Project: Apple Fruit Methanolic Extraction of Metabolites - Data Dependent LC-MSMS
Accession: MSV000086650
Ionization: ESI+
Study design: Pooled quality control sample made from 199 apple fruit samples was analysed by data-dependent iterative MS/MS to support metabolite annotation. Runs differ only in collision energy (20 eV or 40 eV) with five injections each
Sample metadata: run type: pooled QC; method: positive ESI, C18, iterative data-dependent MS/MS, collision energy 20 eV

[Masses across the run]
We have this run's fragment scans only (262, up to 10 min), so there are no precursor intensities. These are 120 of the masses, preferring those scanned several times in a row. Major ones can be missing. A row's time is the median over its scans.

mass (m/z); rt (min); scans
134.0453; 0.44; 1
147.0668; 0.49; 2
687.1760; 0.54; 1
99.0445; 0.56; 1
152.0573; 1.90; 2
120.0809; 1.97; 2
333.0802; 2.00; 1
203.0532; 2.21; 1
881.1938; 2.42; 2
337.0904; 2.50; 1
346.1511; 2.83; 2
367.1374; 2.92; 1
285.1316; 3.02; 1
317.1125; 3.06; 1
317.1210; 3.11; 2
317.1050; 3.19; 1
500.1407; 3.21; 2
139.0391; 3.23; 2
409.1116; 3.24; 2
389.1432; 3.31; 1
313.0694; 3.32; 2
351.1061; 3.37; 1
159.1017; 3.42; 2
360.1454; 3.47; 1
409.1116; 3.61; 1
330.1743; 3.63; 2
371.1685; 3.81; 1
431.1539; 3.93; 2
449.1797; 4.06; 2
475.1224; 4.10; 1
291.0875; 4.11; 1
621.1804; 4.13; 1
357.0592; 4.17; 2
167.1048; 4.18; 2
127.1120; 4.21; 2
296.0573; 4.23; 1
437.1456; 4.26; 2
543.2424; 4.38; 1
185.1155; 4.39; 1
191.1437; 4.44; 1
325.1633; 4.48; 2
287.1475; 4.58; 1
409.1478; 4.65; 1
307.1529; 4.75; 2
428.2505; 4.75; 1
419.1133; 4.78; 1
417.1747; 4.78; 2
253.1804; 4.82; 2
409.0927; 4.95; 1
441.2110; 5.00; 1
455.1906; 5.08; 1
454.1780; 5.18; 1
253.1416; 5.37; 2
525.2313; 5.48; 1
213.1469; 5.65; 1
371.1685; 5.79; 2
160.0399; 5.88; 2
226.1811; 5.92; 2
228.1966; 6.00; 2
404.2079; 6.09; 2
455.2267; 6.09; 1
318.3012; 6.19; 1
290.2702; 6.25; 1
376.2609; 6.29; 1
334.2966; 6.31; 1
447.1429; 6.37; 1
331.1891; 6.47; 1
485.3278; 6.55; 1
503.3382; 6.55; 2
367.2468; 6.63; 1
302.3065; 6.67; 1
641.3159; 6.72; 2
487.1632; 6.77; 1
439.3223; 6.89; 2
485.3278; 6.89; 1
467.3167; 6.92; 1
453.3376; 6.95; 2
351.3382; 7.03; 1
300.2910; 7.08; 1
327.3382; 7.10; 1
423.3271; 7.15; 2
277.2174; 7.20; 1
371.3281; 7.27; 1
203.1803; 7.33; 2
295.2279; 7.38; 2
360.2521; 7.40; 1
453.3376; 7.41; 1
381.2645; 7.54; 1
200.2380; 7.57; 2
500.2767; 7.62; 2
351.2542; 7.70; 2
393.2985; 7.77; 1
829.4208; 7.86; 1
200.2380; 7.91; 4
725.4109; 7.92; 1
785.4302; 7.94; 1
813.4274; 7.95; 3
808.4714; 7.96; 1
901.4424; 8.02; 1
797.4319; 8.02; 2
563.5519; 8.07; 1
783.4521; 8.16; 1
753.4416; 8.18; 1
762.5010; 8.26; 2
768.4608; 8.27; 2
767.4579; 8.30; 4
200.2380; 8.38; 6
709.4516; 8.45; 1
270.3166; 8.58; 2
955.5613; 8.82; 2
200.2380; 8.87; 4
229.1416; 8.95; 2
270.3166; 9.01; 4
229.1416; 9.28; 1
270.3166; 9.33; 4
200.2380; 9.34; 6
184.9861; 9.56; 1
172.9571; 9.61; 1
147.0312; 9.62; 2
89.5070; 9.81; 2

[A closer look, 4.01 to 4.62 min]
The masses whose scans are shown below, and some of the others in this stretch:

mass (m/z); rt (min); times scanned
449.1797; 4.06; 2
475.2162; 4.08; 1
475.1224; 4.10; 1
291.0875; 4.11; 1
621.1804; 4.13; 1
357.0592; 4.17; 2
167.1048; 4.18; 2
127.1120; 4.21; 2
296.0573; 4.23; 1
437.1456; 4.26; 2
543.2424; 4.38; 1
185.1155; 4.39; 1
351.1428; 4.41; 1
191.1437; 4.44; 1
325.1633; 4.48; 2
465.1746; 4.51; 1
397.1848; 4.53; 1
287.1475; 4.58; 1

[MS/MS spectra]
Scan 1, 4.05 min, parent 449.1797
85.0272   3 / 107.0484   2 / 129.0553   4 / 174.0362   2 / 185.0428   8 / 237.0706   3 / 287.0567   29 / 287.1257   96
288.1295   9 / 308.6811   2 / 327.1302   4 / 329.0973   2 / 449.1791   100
C21H30NaO9+; most likely C21H30O9 as [M+Na]+. No structure assigned.
Fragment ions:
129.0553 C6H9O3+
185.0428 C6H10NaO5+
287.1257 C15H20NaO4+
449.1791 precursor

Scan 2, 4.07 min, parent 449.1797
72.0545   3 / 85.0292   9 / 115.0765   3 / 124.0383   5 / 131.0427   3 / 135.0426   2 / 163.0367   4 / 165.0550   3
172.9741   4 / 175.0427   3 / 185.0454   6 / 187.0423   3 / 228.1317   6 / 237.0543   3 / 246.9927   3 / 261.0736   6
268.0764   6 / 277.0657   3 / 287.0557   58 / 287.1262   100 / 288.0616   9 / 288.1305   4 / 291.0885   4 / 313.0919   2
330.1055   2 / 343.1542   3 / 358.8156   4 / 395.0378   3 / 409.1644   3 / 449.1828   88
Losses from the precursor: C6H10O5 to 287.1262. Small ions: 85.0292 C4H5O2+. Formula: undetermined. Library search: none.

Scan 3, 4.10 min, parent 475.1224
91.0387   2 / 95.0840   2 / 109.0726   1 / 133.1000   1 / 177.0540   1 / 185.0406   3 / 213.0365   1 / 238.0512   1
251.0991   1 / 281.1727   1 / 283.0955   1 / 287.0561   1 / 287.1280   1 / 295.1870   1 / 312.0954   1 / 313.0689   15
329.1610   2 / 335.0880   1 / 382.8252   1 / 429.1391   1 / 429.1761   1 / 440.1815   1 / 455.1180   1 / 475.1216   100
Tentative composition C21H24NaO11+.
Fragment ions:
91.0387 C3H7O3+
177.0540 C10H9O3+
213.0365 C7H10NaO6+
287.0561 C15H11O6+
287.1280 C17H19O4+
313.0689 C15H14NaO6+
335.0880 C18H16NaO5+
475.1216 precursor

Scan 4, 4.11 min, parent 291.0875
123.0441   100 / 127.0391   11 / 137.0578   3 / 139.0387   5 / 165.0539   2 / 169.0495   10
C15H15O6+; most likely C15H14O6 as [M+H]+. No structure assigned. Likely class: Linear 1,3-diarylpropanoids.
Fragment ions:
123.0441 C7H7O2+
127.0391 C6H7O3+
139.0387 C7H7O3+
169.0495 C8H9O4+
Candidates for C15H14O6 [M+H]+, with the chance of each:
3-Hydroxyphloretin, O=C(CCc1ccc(O)c(O)c1)c1c(O)cc(O)cc1O (46%)
Cc1cc(O)c(C(=O)CCc2ccc(O)c(O)c2)c(=O)o1 (4%)
something else (50%)

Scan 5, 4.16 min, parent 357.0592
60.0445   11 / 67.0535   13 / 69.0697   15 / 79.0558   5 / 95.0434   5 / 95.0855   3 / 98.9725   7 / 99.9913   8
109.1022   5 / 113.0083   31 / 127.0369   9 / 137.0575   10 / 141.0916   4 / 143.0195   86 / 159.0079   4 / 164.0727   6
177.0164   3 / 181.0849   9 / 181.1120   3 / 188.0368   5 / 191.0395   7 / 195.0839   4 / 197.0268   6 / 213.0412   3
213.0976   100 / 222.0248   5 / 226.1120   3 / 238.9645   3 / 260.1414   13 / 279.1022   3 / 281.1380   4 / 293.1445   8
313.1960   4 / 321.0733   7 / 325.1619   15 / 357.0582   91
Small ions: 69.0697 C5H9+, 67.0535 C5H7+, 60.0445 C2H6NO+. Formula: undetermined. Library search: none.

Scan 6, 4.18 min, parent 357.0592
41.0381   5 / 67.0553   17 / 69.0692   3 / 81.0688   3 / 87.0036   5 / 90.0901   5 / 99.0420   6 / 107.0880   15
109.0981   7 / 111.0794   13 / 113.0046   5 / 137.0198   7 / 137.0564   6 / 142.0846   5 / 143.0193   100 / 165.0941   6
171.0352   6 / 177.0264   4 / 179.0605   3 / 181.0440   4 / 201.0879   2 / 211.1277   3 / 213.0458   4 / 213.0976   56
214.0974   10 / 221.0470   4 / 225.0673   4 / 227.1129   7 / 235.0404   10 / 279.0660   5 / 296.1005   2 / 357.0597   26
Small ions: 67.0553 C5H7+, 41.0381 C3H5+. Formula: undetermined. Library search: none.

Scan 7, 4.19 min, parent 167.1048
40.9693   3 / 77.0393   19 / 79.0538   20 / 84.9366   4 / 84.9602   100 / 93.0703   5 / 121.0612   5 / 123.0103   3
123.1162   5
Small ions: 79.0538 C6H7+. Formula: undetermined. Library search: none.

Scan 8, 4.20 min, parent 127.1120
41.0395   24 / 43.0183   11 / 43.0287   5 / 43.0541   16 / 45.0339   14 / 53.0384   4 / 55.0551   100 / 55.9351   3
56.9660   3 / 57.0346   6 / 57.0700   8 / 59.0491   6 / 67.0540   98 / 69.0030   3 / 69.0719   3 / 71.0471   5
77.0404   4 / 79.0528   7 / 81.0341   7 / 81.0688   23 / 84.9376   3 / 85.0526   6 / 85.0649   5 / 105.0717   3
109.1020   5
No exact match. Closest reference: Octahydroisoindole, C1CCC2CNCC2C1 ([M+H]+ 126.1277), shifted by +0.9840 (+O -HN). So [M+H]+ of C8H14O. Suggests NH replaced by O (such as amide to acid). The scaffold is a hypothesis.
Fragment ions:
41.0395 C3H5+
43.0541 C3H7+
45.0339 C2H5O+
53.0384 C4H5+
55.0551 C4H7+
57.0346 C3H5O+
67.0540 C5H7+
109.1020 C8H13+

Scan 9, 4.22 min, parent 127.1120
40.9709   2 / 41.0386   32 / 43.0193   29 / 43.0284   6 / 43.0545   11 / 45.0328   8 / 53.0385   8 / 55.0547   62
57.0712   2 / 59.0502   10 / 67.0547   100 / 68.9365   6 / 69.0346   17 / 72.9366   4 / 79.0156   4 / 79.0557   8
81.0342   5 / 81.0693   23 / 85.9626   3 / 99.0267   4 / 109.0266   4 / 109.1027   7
Composition C8H15O+; not identified further.
Fragment ions:
41.0386 C3H5+
43.0545 C3H7+
45.0328 C2H5O+
53.0385 C4H5+
55.0547 C4H7+
59.0502 C3H7O+
67.0547 C5H7+
69.0346 C4H5O+
81.0693 C6H9+

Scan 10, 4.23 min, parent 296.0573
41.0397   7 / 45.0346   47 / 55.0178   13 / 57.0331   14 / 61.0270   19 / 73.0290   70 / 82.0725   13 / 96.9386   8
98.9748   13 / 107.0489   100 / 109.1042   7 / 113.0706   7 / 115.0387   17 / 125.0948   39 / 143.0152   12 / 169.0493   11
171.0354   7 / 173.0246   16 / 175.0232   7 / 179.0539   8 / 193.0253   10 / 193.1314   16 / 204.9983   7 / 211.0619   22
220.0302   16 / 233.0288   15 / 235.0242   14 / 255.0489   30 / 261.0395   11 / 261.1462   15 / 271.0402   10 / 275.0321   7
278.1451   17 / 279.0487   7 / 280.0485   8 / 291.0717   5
Small ions: 115.0387 C5H7O3+, 73.0290 C3H5O2+, 57.0331 C3H5O+, 55.0178 C3H3O+. Formula: undetermined. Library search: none.

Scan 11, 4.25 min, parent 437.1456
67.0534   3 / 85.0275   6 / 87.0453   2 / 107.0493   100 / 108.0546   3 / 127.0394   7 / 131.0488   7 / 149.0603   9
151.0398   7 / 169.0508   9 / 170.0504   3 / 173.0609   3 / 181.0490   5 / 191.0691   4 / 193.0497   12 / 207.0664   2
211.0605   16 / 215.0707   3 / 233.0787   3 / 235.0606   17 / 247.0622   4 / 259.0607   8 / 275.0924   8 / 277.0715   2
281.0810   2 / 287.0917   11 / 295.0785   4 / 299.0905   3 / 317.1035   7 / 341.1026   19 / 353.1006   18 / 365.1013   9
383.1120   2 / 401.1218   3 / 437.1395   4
Likely Nothofagin, O=C(CCc1ccc(O)cc1)c1c(O)cc(O)c(C2OC(CO)C(O)C(O)C2O)c1O or a close isomer (C21H24O10, [M+H]+). Likely class: Linear 1,3-diarylpropanoids.
Fragment ions:
107.0493 C7H7O+
127.0394 C6H7O3+
131.0488 C9H7O+
149.0603 C9H9O2+
151.0398 C8H7O3+
169.0508 C8H9O4+
181.0490 C9H9O4+
193.0497 C10H9O4+
211.0605 C10H11O5+
235.0606 C12H11O5+
259.0607 C14H11O5+
275.0924 C15H15O5+
287.0917 C16H15O5+
317.1035 C17H17O6+
341.1026 C19H17O6+
353.1006 C20H17O6+
365.1013 C21H17O6+
Candidates for C21H24O10 [M+H]+, with the chance of each:
Nothofagin, O=C(CCc1ccc(O)cc1)c1c(O)cc(O)c(C2OC(CO)C(O)C(O)C2O)c1O (23%)
Phloridzin, O=C(CCc1ccc(O)cc1)c1c(O)cc(O)cc1OC1OC(CO)C(O)C(O)C1O (3%)
something else (74%)

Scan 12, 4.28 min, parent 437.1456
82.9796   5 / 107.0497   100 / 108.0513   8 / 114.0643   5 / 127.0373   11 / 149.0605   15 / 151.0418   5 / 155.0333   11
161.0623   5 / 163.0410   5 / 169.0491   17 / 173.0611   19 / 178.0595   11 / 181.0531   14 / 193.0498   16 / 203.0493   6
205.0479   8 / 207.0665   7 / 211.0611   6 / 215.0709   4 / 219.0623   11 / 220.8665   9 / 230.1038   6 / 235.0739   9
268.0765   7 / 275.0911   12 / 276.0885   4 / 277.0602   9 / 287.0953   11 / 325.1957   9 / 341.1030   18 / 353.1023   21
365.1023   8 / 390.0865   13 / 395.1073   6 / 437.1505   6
Formula C21H24O10, ion [M+H]+. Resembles Phloridzin (c1cc(CCC(=O)c2c(O)cc(O)cc2OC2OC(CO)C(O)C(O)C2O)ccc1O) but not peak for peak; possibly an isomer.
Fragment ions:
107.0497 C7H7O+
149.0605 C9H9O2+
169.0491 C8H9O4+
173.0611 C11H9O2+
193.0498 C10H9O4+
211.0611 C10H11O5+
215.0709 C13H11O3+
275.0911 C15H15O5+
341.1030 C19H17O6+
353.1023 C20H17O6+
365.1023 C21H17O6+

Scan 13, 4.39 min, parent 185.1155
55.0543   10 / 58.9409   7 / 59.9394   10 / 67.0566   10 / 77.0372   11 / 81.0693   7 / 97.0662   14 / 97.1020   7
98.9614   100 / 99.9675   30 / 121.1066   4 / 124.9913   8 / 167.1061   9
Small ions: 81.0693 C6H9+, 55.0543 C4H7+. Formula: undetermined. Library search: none.

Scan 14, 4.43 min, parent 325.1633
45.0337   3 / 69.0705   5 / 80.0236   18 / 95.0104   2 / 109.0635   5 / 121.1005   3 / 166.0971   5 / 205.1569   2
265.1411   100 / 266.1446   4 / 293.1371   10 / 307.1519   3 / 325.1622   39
Tentative composition C15H26NaO6+.
Fragment ions:
69.0705 C5H9+
109.0635 C5H10NaO+
265.1411 C13H22NaO4+
293.1371 C14H22NaO5+
325.1622 precursor

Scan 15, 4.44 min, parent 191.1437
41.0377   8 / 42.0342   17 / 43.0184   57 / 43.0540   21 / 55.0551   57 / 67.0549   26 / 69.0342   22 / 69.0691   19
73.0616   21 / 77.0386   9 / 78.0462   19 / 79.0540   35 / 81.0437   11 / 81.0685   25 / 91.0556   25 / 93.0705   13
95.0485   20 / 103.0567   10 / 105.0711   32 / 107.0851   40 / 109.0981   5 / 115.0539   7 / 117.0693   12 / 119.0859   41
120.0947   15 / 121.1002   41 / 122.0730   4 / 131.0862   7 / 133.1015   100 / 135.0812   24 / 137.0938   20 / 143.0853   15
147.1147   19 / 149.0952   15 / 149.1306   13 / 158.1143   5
Composition C13H19O+; not identified further.
Fragment ions:
41.0377 C3H5+
43.0184 C2H3O+
43.0540 C3H7+
55.0551 C4H7+
67.0549 C5H7+
69.0342 C4H5O+
69.0691 C5H9+
77.0386 C6H5+
78.0462 C6H6+•
79.0540 C6H7+
93.0705 C7H9+
95.0485 C6H7O+
105.0711 C8H9+
107.0851 C8H11+
117.0693 C9H9+
119.0859 C9H11+
131.0862 C10H11+
133.1015 C10H13+
135.0812 C9H11O+
143.0853 C11H11+

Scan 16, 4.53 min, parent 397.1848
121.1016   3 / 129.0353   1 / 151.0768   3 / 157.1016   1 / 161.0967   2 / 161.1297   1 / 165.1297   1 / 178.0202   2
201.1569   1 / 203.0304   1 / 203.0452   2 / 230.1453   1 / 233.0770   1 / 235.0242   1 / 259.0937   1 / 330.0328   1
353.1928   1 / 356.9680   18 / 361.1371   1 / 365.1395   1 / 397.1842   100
Small ions: 157.1016 C12H13+, 121.1016 C9H13+. Formula: undetermined. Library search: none.

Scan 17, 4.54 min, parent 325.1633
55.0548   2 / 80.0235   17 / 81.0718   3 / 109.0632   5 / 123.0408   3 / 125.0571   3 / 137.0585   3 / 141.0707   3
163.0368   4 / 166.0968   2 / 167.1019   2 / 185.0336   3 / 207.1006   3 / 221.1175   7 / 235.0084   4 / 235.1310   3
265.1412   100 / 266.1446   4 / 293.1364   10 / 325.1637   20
Losses from the precursor: CH4O to 293.1364, C2H4O2 to 265.1412. Formula candidates: C15H26NaO6+ 0.19. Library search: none.

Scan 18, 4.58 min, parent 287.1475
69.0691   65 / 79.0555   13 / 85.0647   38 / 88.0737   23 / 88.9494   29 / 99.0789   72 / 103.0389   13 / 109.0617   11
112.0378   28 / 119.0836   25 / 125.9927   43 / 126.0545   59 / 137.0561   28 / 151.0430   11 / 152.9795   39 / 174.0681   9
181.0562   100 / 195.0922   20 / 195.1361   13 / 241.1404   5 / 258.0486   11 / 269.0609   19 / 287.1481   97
Small ions: 103.0389 C4H7O3+, 69.0691 C5H9+. Formula: undetermined. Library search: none.

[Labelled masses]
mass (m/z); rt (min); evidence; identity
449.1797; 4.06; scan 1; probably C21H30O9 [M+Na]+
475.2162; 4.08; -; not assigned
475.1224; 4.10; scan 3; tentatively C21H24NaO11+
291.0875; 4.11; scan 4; probably C15H14O6 [M+H]+
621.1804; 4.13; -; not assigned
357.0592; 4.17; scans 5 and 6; not assigned
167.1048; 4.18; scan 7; not assigned
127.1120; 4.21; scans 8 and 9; probably C8H14O [M+H]+
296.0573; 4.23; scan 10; not assigned
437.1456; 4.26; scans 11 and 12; likely Nothofagin or an isomer, C21H24O10 [M+H]+
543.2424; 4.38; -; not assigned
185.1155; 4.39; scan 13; not assigned
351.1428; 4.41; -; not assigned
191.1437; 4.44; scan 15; C13H19O+
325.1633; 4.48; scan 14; tentatively C15H26NaO6+
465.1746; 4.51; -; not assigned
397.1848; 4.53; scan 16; not assigned
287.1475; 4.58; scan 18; not assigned